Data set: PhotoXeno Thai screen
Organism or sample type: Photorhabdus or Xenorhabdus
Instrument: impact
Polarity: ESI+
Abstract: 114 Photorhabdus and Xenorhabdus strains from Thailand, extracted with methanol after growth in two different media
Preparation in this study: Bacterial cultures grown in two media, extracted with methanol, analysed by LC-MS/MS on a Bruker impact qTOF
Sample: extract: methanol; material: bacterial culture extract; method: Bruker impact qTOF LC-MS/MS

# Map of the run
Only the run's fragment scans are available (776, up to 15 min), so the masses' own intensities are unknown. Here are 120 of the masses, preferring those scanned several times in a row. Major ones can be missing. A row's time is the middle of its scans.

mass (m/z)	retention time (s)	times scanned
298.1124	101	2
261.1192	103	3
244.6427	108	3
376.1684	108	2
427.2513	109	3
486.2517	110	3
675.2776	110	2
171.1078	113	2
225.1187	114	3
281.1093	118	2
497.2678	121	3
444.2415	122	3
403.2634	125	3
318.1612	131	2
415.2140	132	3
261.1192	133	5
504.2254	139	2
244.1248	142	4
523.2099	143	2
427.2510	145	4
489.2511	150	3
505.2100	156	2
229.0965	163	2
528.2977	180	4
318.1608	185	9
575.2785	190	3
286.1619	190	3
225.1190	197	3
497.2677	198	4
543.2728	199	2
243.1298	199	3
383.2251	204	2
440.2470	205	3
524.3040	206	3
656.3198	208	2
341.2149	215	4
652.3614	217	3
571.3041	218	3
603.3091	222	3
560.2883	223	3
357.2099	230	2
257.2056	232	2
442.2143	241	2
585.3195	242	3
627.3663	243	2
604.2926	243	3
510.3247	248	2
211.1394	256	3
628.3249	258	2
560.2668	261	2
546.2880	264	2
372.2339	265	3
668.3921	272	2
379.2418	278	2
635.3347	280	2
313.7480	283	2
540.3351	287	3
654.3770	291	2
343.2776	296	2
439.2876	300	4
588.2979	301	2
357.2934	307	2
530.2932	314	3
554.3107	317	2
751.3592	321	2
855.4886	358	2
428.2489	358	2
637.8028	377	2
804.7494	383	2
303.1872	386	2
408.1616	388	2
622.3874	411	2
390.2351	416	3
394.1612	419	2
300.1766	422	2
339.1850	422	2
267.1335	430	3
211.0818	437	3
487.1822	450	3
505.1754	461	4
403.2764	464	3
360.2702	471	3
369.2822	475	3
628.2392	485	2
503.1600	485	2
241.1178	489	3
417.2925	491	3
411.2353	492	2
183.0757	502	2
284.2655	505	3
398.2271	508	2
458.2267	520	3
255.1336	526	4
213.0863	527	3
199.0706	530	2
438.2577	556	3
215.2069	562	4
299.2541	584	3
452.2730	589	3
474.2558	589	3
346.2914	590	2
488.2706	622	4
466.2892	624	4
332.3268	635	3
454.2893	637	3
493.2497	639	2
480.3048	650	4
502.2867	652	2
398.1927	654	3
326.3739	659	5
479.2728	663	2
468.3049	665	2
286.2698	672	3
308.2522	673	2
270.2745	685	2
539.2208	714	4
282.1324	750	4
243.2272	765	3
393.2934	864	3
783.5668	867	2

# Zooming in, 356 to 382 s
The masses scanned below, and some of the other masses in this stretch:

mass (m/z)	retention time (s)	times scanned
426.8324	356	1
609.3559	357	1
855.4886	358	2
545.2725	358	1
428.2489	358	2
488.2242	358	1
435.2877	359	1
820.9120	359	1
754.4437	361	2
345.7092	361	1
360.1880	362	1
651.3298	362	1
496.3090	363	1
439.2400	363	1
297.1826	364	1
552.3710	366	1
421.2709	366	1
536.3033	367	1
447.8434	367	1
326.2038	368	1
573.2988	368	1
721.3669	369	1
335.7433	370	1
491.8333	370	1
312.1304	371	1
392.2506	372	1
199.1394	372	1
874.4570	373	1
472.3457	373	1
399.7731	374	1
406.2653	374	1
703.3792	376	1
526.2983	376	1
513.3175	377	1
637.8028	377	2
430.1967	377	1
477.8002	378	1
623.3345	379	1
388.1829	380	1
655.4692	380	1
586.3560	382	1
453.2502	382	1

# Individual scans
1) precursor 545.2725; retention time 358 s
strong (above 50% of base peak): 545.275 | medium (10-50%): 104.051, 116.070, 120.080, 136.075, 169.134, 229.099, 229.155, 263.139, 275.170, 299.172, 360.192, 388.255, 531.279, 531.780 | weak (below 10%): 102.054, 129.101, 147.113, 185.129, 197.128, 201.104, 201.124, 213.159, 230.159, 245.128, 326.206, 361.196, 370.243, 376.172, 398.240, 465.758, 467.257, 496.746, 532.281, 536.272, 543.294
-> Fragments with one fitting formula: 116.070 C5H10NO2+, 102.054 C4H8NO2+.

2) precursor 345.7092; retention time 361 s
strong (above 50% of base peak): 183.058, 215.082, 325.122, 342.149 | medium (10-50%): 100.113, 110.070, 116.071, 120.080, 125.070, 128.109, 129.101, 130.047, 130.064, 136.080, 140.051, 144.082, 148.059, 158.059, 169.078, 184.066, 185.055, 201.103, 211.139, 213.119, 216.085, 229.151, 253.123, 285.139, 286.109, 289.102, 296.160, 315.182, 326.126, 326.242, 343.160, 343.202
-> Fragments with one fitting formula: 116.071 C5H10NO2+, 100.113 C6H14N+.

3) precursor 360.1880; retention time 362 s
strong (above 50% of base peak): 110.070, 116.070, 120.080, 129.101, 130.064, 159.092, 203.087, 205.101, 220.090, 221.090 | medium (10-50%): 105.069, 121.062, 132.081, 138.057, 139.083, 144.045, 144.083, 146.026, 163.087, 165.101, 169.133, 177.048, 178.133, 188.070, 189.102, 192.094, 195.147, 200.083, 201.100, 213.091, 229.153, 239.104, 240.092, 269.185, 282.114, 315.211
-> Fragments with one fitting formula: 116.070 C5H10NO2+. Ranked ion formulas (unconfirmed): C19H26N3O4+, score 0.23.

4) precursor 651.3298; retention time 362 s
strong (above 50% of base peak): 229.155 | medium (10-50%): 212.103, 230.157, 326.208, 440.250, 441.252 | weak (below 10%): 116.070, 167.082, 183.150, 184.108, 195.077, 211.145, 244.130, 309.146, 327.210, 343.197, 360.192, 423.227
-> C30H47N6O10+; most likely C30H46N6O10 as [M+H]+. No structure assigned. This scan alone may not settle the call. Confidence 0.82.
Annotated peaks:
  212.103 C9H14N3O3+
  195.077 C9H11N2O3+
  184.108 C8H14N3O2+
  183.150 C10H19N2O+
  167.082 C8H11N2O2+
  116.070 C5H10NO2+

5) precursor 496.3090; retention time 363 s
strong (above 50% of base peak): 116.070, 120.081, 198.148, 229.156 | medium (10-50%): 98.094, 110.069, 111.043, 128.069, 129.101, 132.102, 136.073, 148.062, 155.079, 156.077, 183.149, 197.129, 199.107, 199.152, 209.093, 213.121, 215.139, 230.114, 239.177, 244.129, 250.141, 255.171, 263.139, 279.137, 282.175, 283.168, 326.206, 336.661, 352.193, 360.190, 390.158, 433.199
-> Fragments with one fitting formula: 116.070 C5H10NO2+.

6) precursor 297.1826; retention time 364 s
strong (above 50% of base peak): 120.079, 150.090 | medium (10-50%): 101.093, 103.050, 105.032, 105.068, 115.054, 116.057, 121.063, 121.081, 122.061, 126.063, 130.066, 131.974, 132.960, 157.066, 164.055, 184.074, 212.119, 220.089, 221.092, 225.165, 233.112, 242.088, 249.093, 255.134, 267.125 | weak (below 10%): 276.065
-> Losses from the precursor: C3H6 to 255.134. Fragments with one fitting formula: 115.054 C9H7+.

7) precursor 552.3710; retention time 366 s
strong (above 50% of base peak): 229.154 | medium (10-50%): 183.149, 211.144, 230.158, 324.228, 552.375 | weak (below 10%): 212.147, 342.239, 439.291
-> C28H50N5O6+; most likely C28H49N5O6 as [M+H]+. No structure assigned. Confidence 0.98. Likely class: Carboxylic acids and derivatives.
Ranked candidates for C28H49N5O6 [M+H]+:
  CC(C)CC(N)C(=O)N1CCCC1C(=O)NC(CC(C)C)C(=O)N1CCCC1C(=O)NC(CC(C)C)C(=O)O 0.33
  CCC(C)C(N)C(=O)N1CCCC1C(=O)NC(C(=O)N1CCCC1C(=O)NC(C(=O)O)C(C)CC)C(C)CC (in silico) 0.10
  something else 0.57
Annotated peaks:
  552.375 C28H50N5O6+ precursor
  324.228 C17H30N3O3+
  229.154 C11H21N2O3+
  211.144 C11H19N2O2+
  183.149 C10H19N2O+

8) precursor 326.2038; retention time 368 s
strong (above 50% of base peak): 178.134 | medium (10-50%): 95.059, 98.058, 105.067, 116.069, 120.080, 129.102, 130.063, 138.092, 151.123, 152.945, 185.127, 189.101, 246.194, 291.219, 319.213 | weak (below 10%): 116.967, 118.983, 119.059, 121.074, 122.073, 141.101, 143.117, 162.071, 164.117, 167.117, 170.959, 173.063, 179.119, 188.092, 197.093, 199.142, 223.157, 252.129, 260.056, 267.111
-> Ion formula probably C16H28N3O4+. This scan alone may not settle the call. Confidence 0.75.
Annotated peaks:
  246.194 C15H24N3+
  199.142 C10H19N2O2+
  188.092 C8H14NO4+
  185.127 C9H17N2O2+
  167.117 C9H15N2O+
  164.117 C9H14N3+
  151.123 C9H15N2+
  143.117 C7H15N2O+
  141.101 C7H13N2O+
  138.092 C8H12NO+
  130.063 C9H8N+
  129.102 C6H13N2O+
  121.074 C7H9N2+
  119.059 C7H7N2+
  116.069 C5H10NO2+
  98.058 C5H8NO+
  95.059 C5H7N2+

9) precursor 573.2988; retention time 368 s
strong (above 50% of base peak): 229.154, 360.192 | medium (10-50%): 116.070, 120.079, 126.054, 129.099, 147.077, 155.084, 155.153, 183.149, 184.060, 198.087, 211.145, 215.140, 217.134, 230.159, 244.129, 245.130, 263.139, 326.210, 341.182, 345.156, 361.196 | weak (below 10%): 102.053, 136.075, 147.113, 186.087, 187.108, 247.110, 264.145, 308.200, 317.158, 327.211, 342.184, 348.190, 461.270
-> Ion formula probably C28H46KN4O6+. Another ion of the same compound would help confirm this. Confidence 0.70.
Annotated peaks:
  229.154 C11H21N2O3+
  187.108 C8H15N2O3+
  184.060 C8H10NO4+
  183.149 C10H19N2O+
  155.153 C9H19N2+
  155.084 C12H11+
  147.113 C6H15N2O2+
  147.077 C5H11N2O3+
  136.075 C8H10NO+
  126.054 C6H8NO2+
  116.070 C5H10NO2+

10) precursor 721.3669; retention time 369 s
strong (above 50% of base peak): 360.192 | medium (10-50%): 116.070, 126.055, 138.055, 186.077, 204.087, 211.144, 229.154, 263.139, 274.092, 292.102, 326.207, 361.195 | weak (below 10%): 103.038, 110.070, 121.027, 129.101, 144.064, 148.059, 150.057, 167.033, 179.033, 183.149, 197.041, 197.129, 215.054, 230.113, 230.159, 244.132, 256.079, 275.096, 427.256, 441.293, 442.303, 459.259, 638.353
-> Fragments with one fitting formula: 116.070 C5H10NO2+, 103.038 C4H7O3+.

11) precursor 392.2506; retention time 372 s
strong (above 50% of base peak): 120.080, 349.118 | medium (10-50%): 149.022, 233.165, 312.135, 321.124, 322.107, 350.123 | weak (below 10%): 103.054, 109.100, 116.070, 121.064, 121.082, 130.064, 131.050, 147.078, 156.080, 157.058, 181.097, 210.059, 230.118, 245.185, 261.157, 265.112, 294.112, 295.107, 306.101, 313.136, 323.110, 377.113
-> Ion formula probably C21H34N3O4+. This scan alone may not settle the call. Some main peaks are unassigned, so the spectrum may be mixed.

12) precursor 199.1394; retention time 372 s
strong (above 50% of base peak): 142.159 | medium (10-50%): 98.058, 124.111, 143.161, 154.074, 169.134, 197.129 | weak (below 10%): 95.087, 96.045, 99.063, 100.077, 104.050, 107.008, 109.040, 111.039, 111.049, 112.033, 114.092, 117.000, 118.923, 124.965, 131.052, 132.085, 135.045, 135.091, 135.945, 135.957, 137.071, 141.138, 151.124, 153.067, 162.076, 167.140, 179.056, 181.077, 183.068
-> Unknown.

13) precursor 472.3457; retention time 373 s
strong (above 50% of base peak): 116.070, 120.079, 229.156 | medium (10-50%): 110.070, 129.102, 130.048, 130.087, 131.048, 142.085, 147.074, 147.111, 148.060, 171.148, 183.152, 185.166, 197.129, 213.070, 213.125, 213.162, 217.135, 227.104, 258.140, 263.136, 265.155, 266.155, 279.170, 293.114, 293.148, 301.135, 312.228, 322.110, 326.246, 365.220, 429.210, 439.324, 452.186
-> Fragments with one fitting formula: 147.074 C5H11N2O3+, 116.070 C5H10NO2+.

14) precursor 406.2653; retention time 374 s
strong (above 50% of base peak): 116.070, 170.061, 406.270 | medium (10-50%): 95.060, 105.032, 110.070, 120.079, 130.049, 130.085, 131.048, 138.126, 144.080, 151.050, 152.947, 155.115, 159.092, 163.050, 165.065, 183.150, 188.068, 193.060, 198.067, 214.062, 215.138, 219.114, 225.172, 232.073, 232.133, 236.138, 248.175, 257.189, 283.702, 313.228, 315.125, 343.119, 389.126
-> Fragments with one fitting formula: 116.070 C5H10NO2+, 95.060 C5H7N2+.

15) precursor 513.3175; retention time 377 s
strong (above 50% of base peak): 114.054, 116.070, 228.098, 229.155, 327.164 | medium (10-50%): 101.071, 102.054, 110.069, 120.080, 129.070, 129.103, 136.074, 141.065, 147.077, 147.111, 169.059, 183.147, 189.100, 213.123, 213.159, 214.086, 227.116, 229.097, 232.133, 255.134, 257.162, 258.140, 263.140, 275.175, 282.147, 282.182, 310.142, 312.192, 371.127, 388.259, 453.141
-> Fragments with one fitting formula: 147.111 C6H15N2O2+, 116.070 C5H10NO2+, 102.054 C4H8NO2+, 101.071 C4H9N2O+.

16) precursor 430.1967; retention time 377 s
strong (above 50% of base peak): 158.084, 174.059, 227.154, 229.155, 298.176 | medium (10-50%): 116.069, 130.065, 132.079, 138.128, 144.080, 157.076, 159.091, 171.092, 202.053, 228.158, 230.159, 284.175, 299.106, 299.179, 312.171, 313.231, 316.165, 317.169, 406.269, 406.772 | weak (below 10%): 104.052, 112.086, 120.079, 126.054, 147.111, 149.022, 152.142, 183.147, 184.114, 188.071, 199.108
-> Fragments with one fitting formula: 138.128 C9H16N+, 116.069 C5H10NO2+. Ranked ion formulas (unconfirmed): C20H33NO7P+, score 0.16.

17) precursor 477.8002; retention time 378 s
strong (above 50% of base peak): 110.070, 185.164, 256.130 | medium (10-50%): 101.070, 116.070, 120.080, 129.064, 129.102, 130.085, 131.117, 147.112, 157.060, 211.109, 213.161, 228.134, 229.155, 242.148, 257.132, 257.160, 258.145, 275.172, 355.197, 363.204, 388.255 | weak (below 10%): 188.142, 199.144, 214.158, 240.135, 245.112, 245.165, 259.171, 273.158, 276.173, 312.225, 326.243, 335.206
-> Fragments with one fitting formula: 116.070 C5H10NO2+, 101.070 C4H9N2O+.

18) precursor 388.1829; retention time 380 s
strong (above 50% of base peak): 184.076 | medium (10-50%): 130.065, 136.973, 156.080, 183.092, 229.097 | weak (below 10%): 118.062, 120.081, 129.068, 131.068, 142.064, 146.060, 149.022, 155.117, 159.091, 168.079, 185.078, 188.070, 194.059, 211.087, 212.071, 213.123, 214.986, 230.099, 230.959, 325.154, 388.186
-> Ranked ion formulas (unconfirmed): C20H26N3O5+, score 0.33.

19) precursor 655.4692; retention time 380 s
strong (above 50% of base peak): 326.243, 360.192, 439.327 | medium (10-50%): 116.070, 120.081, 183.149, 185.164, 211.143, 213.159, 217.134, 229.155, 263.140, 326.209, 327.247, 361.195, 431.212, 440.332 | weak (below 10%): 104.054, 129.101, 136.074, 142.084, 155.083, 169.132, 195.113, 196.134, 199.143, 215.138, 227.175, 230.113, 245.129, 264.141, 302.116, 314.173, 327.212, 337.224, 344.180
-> C33H63N6O7+; most likely C33H62N6O7 as [M+H]+. No structure assigned. Confidence 0.83.
Annotated peaks:
  439.327 C23H43N4O4+
  302.116 C20H16NO2+
  230.113 C9H16N3O4+
  227.175 C12H23N2O2+
  217.134 C13H17N2O+
  215.138 C10H19N2O3+
  213.159 C11H21N2O2+
  211.143 C11H19N2O2+
  199.143 C10H19N2O2+
  196.134 C11H18NO2+
  195.113 C10H15N2O2+
  185.164 C10H21N2O+
  183.149 C10H19N2O+
  169.132 C9H17N2O+
  155.083 C12H11+
  136.074 C8H10NO+
  129.101 C6H13N2O+
  116.070 C5H10NO2+

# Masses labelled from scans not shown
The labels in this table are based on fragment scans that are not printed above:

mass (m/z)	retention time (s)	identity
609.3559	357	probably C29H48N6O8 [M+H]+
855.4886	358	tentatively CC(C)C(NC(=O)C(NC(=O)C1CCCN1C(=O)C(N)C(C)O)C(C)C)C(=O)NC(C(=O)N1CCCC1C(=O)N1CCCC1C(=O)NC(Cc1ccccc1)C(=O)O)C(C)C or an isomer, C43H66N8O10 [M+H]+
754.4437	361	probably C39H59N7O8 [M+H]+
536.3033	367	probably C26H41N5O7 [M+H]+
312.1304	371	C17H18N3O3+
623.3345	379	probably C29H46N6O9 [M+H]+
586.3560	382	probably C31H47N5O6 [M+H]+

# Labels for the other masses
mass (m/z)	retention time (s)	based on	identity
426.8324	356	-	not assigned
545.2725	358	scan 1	not assigned
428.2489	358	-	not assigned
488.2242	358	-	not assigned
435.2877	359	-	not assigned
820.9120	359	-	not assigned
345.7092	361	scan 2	not assigned
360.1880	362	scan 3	not assigned
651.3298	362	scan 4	probably C30H46N6O10 [M+H]+
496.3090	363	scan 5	not assigned
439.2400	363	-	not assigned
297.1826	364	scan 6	not assigned
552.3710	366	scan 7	probably C28H49N5O6 [M+H]+
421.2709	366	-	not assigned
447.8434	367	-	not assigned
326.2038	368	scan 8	tentatively C16H28N3O4+
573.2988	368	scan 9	tentatively C28H46KN4O6+
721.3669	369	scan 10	not assigned
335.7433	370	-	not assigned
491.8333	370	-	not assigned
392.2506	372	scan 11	tentatively C21H34N3O4+ (the spectrum may be mixed)
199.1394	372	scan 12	not assigned
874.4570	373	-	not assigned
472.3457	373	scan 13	not assigned
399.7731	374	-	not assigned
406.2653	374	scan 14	not assigned
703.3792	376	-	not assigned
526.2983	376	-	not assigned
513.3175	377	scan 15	not assigned
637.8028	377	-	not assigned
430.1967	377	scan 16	not assigned
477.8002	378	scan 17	not assigned
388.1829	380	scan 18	not assigned
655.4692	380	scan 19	probably C33H62N6O7 [M+H]+
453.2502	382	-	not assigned